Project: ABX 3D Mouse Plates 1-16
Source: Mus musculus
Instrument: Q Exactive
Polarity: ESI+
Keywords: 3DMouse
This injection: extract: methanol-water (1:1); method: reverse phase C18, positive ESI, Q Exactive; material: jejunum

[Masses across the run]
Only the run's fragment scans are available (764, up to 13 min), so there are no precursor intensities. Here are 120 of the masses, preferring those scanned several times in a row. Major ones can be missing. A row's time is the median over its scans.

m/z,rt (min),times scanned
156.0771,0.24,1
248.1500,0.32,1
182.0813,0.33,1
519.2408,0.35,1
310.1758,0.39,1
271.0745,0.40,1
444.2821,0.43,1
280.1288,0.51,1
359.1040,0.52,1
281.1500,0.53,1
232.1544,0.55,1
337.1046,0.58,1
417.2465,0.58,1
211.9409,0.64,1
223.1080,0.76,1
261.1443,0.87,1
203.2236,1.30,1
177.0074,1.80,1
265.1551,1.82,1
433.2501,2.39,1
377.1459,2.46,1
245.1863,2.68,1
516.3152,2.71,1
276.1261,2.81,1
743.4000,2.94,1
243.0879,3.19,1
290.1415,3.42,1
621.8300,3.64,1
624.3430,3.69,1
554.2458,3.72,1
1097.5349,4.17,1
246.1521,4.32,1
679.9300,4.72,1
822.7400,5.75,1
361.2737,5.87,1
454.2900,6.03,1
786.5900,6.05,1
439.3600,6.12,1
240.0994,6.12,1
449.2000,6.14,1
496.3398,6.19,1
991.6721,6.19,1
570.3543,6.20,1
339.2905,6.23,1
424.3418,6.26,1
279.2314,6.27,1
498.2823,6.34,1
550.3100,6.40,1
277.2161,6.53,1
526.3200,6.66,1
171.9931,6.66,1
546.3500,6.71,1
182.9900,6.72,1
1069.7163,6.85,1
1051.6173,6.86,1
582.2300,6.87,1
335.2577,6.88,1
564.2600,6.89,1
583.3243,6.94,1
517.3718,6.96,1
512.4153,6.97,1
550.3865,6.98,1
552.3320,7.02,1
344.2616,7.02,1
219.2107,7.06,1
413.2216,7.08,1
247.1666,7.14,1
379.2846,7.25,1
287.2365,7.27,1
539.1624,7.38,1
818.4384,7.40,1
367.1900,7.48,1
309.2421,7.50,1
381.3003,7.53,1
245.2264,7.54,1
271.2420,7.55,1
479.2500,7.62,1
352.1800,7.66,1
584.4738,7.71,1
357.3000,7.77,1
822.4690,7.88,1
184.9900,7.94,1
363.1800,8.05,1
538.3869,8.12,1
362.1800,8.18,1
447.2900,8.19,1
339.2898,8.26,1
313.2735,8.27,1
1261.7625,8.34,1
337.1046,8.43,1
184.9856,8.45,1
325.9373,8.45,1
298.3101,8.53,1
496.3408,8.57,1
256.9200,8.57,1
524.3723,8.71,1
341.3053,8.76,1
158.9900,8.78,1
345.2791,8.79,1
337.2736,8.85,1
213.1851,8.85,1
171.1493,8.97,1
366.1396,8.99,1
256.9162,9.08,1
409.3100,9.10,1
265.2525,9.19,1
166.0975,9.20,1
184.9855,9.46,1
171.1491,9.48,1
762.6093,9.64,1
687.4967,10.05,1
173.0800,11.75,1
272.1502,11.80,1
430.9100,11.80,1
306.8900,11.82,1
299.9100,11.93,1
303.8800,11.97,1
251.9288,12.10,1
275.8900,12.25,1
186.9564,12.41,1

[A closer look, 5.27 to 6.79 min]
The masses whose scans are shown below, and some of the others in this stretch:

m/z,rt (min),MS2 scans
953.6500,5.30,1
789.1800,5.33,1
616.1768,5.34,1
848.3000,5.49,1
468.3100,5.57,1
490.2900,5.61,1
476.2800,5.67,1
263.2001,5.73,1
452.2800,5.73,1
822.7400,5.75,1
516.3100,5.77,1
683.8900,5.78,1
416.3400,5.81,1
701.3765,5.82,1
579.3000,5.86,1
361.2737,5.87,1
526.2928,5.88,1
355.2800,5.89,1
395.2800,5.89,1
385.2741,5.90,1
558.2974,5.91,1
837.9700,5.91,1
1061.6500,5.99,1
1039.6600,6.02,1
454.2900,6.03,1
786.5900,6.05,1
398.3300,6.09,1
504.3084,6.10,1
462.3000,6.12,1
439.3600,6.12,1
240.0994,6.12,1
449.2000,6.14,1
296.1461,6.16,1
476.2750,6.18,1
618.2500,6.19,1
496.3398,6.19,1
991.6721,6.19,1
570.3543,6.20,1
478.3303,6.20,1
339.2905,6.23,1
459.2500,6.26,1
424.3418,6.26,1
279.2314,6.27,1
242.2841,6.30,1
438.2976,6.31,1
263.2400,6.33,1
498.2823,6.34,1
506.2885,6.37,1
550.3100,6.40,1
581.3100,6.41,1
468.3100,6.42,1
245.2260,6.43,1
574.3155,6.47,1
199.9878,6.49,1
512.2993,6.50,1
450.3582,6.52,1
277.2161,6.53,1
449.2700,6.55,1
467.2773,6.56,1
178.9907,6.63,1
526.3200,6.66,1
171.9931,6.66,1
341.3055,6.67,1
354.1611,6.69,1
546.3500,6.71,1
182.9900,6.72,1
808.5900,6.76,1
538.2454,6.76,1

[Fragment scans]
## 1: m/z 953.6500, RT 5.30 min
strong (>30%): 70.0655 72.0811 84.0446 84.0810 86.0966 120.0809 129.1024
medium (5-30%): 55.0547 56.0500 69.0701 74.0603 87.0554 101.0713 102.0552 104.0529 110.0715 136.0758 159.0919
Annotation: Small ions: 159.0919 C10H11N2+, 136.0758 C8H10NO+, 129.1024 C6H13N2O+, 120.0809 C8H10N+, 110.0715 C5H8N3+, 102.0552 C4H8NO2+, 101.0713 C4H9N2O+, 87.0554 C3H7N2O+, 86.0966 C5H12N+, 84.0810 C5H10N+, 84.0446 C4H6NO+, 74.0603 C3H8NO+, 72.0811 C4H10N+, 70.0655 C4H8N+, 69.0701 C5H9+, 56.0500 C3H6N+, 55.0547 C4H7+.

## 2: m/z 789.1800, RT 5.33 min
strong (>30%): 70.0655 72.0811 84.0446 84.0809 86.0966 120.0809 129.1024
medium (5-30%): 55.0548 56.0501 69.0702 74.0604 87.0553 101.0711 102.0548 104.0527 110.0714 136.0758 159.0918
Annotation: Small ions: 159.0918 C10H11N2+, 136.0758 C8H10NO+, 129.1024 C6H13N2O+, 120.0809 C8H10N+, 110.0714 C5H8N3+, 102.0548 C4H8NO2+, 101.0711 C4H9N2O+, 87.0553 C3H7N2O+, 86.0966 C5H12N+, 84.0809 C5H10N+, 84.0446 C4H6NO+, 74.0604 C3H8NO+, 72.0811 C4H10N+, 70.0655 C4H8N+, 69.0702 C5H9+, 56.0501 C3H6N+, 55.0548 C4H7+.

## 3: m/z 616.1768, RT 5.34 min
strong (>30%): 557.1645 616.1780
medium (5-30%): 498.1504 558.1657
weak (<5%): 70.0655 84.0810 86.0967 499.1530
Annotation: Small ions: 86.0967 C5H12N+, 70.0655 C4H8N+.

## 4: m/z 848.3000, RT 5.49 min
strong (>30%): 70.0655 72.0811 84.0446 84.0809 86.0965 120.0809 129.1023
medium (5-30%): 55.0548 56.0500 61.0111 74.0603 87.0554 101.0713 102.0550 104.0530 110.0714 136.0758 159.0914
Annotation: Small ions: 159.0914 C10H11N2+, 136.0758 C8H10NO+, 129.1023 C6H13N2O+, 120.0809 C8H10N+, 110.0714 C5H8N3+, 102.0550 C4H8NO2+, 101.0713 C4H9N2O+, 87.0554 C3H7N2O+, 86.0965 C5H12N+, 84.0809 C5H10N+, 84.0446 C4H6NO+, 74.0603 C3H8NO+, 72.0811 C4H10N+, 70.0655 C4H8N+, 56.0500 C3H6N+, 55.0548 C4H7+.

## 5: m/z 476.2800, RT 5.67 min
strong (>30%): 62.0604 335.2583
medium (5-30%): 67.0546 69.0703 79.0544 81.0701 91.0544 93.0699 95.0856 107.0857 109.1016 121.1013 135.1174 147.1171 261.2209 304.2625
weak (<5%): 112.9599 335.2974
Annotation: Tentatively the lipid LPE 18:3 (C23H42NO7P, [M+H]+).
Fragment ions: 335.2583 C21H35O3+ loss of C2H8NO4P; 304.2625 C20H34NO+ loss of C3H9O6P; 261.2209 C18H29O+; 147.1171 C11H15+; 135.1174 C10H15+; 121.1013 C9H13+; 109.1016 C8H13+; 107.0857 C8H11+; 95.0856 C7H11+; 93.0699 C7H9+; 91.0544 C7H7+; 81.0701 C6H9+; 79.0544 C6H7+; 69.0703 C5H9+; 67.0546 C5H7+; 62.0604 C2H8NO+

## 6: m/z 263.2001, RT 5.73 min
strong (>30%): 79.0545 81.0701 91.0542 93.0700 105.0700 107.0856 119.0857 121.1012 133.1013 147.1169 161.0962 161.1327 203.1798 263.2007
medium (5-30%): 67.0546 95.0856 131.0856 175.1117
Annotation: Tentatively the lipid FA 17:3;O (C17H28O3, [M+H-H2O]+).
Fragment ions: 263.2007 precursor; 203.1798 C15H23+ loss of C2H4O2; 175.1117 C12H15O+ loss of C5H12O; 161.1327 C12H17+ loss of C5H10O2; 161.0962 C11H13O+ loss of C6H14O; 147.1169 C11H15+ loss of C6H12O2; 133.1013 C10H13+ loss of C7H14O2; 131.0856 C10H11+ loss of C7H16O2; 121.1012 C9H13+ loss of C8H14O2; 119.0857 C9H11+ loss of C8H16O2; 107.0856 C8H11+ loss of C9H16O2; 105.0700 C8H9+ loss of C9H18O2; 95.0856 C7H11+ loss of C10H16O2; 93.0700 C7H9+ loss of C10H18O2; 91.0542 C7H7+ loss of C10H20O2; 81.0701 C6H9+ loss of C11H18O2; 79.0545 C6H7+ loss of C11H20O2; 67.0546 C5H7+ loss of C12H20O2

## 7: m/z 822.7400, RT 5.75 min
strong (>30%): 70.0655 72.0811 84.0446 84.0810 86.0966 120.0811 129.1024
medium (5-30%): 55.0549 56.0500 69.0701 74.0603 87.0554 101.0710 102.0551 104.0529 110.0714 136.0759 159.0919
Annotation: Small ions: 159.0919 C10H11N2+, 136.0759 C8H10NO+, 129.1024 C6H13N2O+, 120.0811 C8H10N+, 110.0714 C5H8N3+, 102.0551 C4H8NO2+, 101.0710 C4H9N2O+, 87.0554 C3H7N2O+, 86.0966 C5H12N+, 84.0810 C5H10N+, 84.0446 C4H6NO+, 74.0603 C3H8NO+, 72.0811 C4H10N+, 70.0655 C4H8N+, 69.0701 C5H9+, 56.0500 C3H6N+, 55.0549 C4H7+.

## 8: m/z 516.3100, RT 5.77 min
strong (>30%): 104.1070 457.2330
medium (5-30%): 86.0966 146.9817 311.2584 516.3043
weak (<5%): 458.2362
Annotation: Small ions: 104.1070 C5H14NO+, 86.0966 C5H12N+.

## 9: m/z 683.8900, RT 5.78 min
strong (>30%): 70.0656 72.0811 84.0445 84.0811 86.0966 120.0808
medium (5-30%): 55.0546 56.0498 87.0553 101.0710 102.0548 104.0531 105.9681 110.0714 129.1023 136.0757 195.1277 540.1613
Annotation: Small ions: 136.0757 C8H10NO+, 129.1023 C6H13N2O+, 120.0808 C8H10N+, 110.0714 C5H8N3+, 102.0548 C4H8NO2+, 101.0710 C4H9N2O+, 87.0553 C3H7N2O+, 86.0966 C5H12N+, 84.0811 C5H10N+, 84.0445 C4H6NO+, 72.0811 C4H10N+, 70.0656 C4H8N+, 56.0498 C3H6N+, 55.0546 C4H7+.

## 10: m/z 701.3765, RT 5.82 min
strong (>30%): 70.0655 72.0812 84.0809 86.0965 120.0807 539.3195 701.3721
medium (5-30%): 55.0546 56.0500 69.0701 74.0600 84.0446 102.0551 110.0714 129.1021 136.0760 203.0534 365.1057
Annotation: Small ions: 136.0760 C8H10NO+, 120.0807 C8H10N+, 110.0714 C5H8N3+, 102.0551 C4H8NO2+, 86.0965 C5H12N+, 84.0809 C5H10N+, 84.0446 C4H6NO+, 74.0600 C3H8NO+, 72.0812 C4H10N+, 70.0655 C4H8N+, 69.0701 C5H9+, 56.0500 C3H6N+, 55.0546 C4H7+.

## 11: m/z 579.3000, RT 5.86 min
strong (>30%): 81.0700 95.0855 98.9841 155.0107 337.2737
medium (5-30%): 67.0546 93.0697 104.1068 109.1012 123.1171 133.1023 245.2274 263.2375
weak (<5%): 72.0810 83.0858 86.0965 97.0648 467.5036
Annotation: Small ions: 123.1171 C9H15+, 109.1012 C8H13+, 104.1068 C5H14NO+, 95.0855 C7H11+, 93.0697 C7H9+, 81.0700 C6H9+, 67.0546 C5H7+.

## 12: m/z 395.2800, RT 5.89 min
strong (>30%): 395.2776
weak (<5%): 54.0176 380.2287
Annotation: Best ion formula, uncertain: C23H39O5+. Another ion of the same compound would help confirm this.

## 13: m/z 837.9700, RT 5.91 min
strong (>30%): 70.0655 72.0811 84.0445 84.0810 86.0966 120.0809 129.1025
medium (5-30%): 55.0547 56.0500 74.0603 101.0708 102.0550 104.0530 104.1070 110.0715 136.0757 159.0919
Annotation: Small ions: 159.0919 C10H11N2+, 136.0757 C8H10NO+, 129.1025 C6H13N2O+, 120.0809 C8H10N+, 110.0715 C5H8N3+, 104.1070 C5H14NO+, 102.0550 C4H8NO2+, 101.0708 C4H9N2O+, 86.0966 C5H12N+, 84.0810 C5H10N+, 84.0445 C4H6NO+, 74.0603 C3H8NO+, 72.0811 C4H10N+, 70.0655 C4H8N+, 56.0500 C3H6N+, 55.0547 C4H7+.

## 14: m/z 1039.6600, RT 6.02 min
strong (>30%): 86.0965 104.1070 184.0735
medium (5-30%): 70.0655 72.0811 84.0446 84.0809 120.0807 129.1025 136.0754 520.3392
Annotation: Small ions: 129.1025 C6H13N2O+, 120.0807 C8H10N+, 104.1070 C5H14NO+, 86.0965 C5H12N+, 84.0809 C5H10N+, 84.0446 C4H6NO+, 72.0811 C4H10N+, 70.0655 C4H8N+.

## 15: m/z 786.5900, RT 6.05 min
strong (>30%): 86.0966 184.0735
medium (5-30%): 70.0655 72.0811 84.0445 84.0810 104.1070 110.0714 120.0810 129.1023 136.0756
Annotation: Small ions: 129.1023 C6H13N2O+, 120.0810 C8H10N+, 110.0714 C5H8N3+, 104.1070 C5H14NO+, 86.0966 C5H12N+, 84.0810 C5H10N+, 84.0445 C4H6NO+, 72.0811 C4H10N+, 70.0655 C4H8N+.

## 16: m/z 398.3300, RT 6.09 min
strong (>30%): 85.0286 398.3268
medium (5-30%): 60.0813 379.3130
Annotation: Small ions: 85.0286 C4H5O2+, 60.0813 C3H10N+.

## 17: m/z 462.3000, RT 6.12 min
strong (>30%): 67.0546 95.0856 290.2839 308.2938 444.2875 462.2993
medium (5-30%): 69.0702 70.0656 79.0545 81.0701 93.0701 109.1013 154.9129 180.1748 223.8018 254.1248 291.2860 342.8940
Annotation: Probably LPE O-18:3, C23H44NO6P, as [M+H]+.
Fragment ions: 462.2993 precursor; 444.2875 C23H43NO5P+ loss of H2O; 308.2938 C20H38NO+ loss of C3H7O5P; 290.2839 C20H36N+ loss of C3H9O6P; 180.1748 C12H22N+; 109.1013 C8H13+; 95.0856 C7H11+; 93.0701 C7H9+; 81.0701 C6H9+; 79.0545 C6H7+; 70.0656 C4H8N+; 69.0702 C5H9+; 67.0546 C5H7+

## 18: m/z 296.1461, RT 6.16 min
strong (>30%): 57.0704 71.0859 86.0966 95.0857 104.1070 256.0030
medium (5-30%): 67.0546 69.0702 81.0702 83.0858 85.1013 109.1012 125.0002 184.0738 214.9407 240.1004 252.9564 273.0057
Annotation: Small ions: 109.1012 C8H13+, 104.1070 C5H14NO+, 95.0857 C7H11+, 86.0966 C5H12N+, 85.1013 C6H13+, 83.0858 C6H11+, 81.0702 C6H9+, 71.0859 C5H11+, 69.0702 C5H9+, 67.0546 C5H7+, 57.0704 C4H9+.

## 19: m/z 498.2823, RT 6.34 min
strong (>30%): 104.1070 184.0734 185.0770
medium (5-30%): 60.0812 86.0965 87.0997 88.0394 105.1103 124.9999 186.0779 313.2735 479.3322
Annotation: Probably LPS 16:0, C22H44NO9P, as [M+H]+.
Fragment ions: 313.2735 C19H37O3+ loss of C3H8NO6P; 184.0734 C5H15NO4P+; 124.9999 C2H6O4P+; 104.1070 C5H14NO+; 88.0394 C3H6NO2+; 86.0965 C5H12N+; 60.0812 C3H10N+

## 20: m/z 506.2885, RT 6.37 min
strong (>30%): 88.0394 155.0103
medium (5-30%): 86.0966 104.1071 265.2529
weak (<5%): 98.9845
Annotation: Best ion formula, uncertain: C24H45NO8P+. Another ion of the same compound would help confirm this.
Fragment ions: 265.2529 C18H33O+; 155.0103 C3H8O5P+; 104.1071 C5H14NO+; 98.9845 H4O4P+; 88.0394 C3H6NO2+; 86.0966 C5H12N+

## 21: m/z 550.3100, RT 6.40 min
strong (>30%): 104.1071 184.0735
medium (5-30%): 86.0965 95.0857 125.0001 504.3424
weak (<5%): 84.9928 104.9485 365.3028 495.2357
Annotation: Small ions: 104.1071 C5H14NO+, 95.0857 C7H11+, 86.0965 C5H12N+.

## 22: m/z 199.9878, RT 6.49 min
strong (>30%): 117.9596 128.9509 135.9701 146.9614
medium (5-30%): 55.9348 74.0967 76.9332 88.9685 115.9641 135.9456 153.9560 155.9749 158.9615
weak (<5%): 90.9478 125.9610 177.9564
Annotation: Reads as inorganic or metal-containing ion.

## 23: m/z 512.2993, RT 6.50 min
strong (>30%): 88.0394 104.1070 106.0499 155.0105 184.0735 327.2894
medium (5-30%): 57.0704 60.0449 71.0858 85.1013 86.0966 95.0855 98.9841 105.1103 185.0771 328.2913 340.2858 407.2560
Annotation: Tentatively the lipid LPS 17:0 (C23H46NO9P, [M+H]+).
Fragment ions: 407.2560 C20H40O6P+ loss of C3H7NO3; 340.2858 C20H38NO3+ loss of C3H9O6P; 327.2894 C20H39O3+ loss of C3H8NO6P; 184.0735 C5H15NO4P+; 155.0105 C3H8O5P+; 106.0499 C3H8NO3+; 104.1070 C5H14NO+; 98.9841 H4O4P+; 95.0855 C7H11+; 88.0394 C3H6NO2+; 86.0966 C5H12N+; 85.1013 C6H13+; 71.0858 C5H11+; 60.0449 C2H6NO+; 57.0704 C4H9+

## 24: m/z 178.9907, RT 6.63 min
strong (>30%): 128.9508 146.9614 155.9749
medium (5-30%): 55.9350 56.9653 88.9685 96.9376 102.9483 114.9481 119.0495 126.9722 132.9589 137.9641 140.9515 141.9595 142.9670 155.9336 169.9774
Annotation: Reads as inorganic or metal-containing ion.

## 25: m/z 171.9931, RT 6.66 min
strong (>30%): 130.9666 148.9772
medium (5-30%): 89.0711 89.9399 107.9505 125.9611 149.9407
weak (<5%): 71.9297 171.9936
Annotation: Reads as inorganic or metal-containing ion.

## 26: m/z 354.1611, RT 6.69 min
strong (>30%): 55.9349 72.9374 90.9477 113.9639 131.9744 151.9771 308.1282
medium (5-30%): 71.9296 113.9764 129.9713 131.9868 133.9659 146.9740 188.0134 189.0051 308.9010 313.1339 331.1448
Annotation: Likely iron adduct ion: FeC16H30N2O3+.

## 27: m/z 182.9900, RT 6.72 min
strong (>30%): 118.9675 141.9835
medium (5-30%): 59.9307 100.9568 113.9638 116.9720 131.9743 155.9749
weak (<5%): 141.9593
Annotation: Reads as inorganic or metal-containing ion.

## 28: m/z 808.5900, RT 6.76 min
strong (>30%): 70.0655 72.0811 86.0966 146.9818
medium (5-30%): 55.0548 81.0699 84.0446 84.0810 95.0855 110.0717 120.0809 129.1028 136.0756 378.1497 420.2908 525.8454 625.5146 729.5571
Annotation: Small ions: 129.1028 C6H13N2O+, 120.0809 C8H10N+, 95.0855 C7H11+, 86.0966 C5H12N+, 84.0810 C5H10N+, 84.0446 C4H6NO+, 81.0699 C6H9+, 72.0811 C4H10N+, 70.0655 C4H8N+, 55.0548 C4H7+.

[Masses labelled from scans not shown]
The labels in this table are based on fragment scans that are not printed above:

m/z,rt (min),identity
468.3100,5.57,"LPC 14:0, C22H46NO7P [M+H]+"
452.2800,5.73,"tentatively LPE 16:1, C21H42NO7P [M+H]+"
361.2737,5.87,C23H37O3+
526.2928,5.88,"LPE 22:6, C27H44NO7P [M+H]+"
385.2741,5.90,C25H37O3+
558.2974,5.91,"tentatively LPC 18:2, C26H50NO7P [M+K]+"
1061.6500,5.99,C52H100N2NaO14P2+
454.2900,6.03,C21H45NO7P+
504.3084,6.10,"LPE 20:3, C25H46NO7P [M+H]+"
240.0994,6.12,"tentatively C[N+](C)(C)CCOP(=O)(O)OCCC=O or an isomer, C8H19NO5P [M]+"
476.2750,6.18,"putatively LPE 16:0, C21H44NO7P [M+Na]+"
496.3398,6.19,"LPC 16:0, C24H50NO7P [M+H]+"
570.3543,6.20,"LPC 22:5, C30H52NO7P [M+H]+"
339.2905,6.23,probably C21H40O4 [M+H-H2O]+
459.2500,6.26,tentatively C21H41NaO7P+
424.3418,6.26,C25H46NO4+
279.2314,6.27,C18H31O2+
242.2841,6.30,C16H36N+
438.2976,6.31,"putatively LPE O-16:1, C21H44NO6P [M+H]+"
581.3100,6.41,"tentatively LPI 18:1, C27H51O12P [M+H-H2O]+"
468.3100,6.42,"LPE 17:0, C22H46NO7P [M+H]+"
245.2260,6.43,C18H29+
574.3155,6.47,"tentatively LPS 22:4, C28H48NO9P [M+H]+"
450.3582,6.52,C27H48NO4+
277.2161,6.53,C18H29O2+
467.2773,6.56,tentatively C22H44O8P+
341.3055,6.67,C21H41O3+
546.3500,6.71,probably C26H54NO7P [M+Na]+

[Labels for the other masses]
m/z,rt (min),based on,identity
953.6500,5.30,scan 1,unknown
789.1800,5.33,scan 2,unknown
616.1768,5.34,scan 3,unknown
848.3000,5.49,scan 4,unknown
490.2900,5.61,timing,probably [M+Na]+ of the molecule that gives 468.3100 (LPC 14:0)
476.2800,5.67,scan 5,"tentatively LPE 18:3, C23H42NO7P [M+H]+"
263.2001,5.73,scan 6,"tentatively FA 17:3;O, C17H28O3 [M+H-H2O]+"
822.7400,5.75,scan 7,unknown
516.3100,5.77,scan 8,unknown
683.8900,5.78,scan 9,unknown
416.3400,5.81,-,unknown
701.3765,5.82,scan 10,unknown
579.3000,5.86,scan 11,unknown
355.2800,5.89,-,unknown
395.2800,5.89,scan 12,tentatively C23H39O5+
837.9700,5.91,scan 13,unknown
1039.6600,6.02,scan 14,unknown
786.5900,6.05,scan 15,unknown
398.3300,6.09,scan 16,unknown
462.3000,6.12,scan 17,"likely LPE O-18:3, C23H44NO6P [M+H]+"
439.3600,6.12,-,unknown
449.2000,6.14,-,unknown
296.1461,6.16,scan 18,unknown
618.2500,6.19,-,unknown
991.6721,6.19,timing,probably [2M+H]+ of the molecule that gives 496.3398 (LPC 16:0)
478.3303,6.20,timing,probably [M+H-H2O]+ of the molecule that gives 496.3398 (LPC 16:0)
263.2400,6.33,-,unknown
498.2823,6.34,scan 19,"likely LPS 16:0, C22H44NO9P [M+H]+"
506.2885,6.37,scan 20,tentatively C24H45NO8P+
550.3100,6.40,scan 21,unknown
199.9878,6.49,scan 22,probably an inorganic or metal-containing ion
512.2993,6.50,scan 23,"tentatively LPS 17:0, C23H46NO9P [M+H]+"
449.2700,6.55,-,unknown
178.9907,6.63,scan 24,probably an inorganic or metal-containing ion
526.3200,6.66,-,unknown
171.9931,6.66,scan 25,probably an inorganic or metal-containing ion
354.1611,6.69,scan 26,probably an iron adduct ion
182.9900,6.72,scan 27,probably an inorganic or metal-containing ion
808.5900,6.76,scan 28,unknown
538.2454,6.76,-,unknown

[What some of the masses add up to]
- At 5.57 min, 2 masses probably come from one molecule, LPC 14:0 (C22H46NO7P): 468.3100 [M+H]+ and 490.2900 [M+Na]+.
- At 6.19 min, 3 masses probably come from one molecule, LPC 16:0 (C24H50NO7P): 496.3398 [M+H]+, 478.3303 [M+H-H2O]+ and 991.6721 [2M+H]+.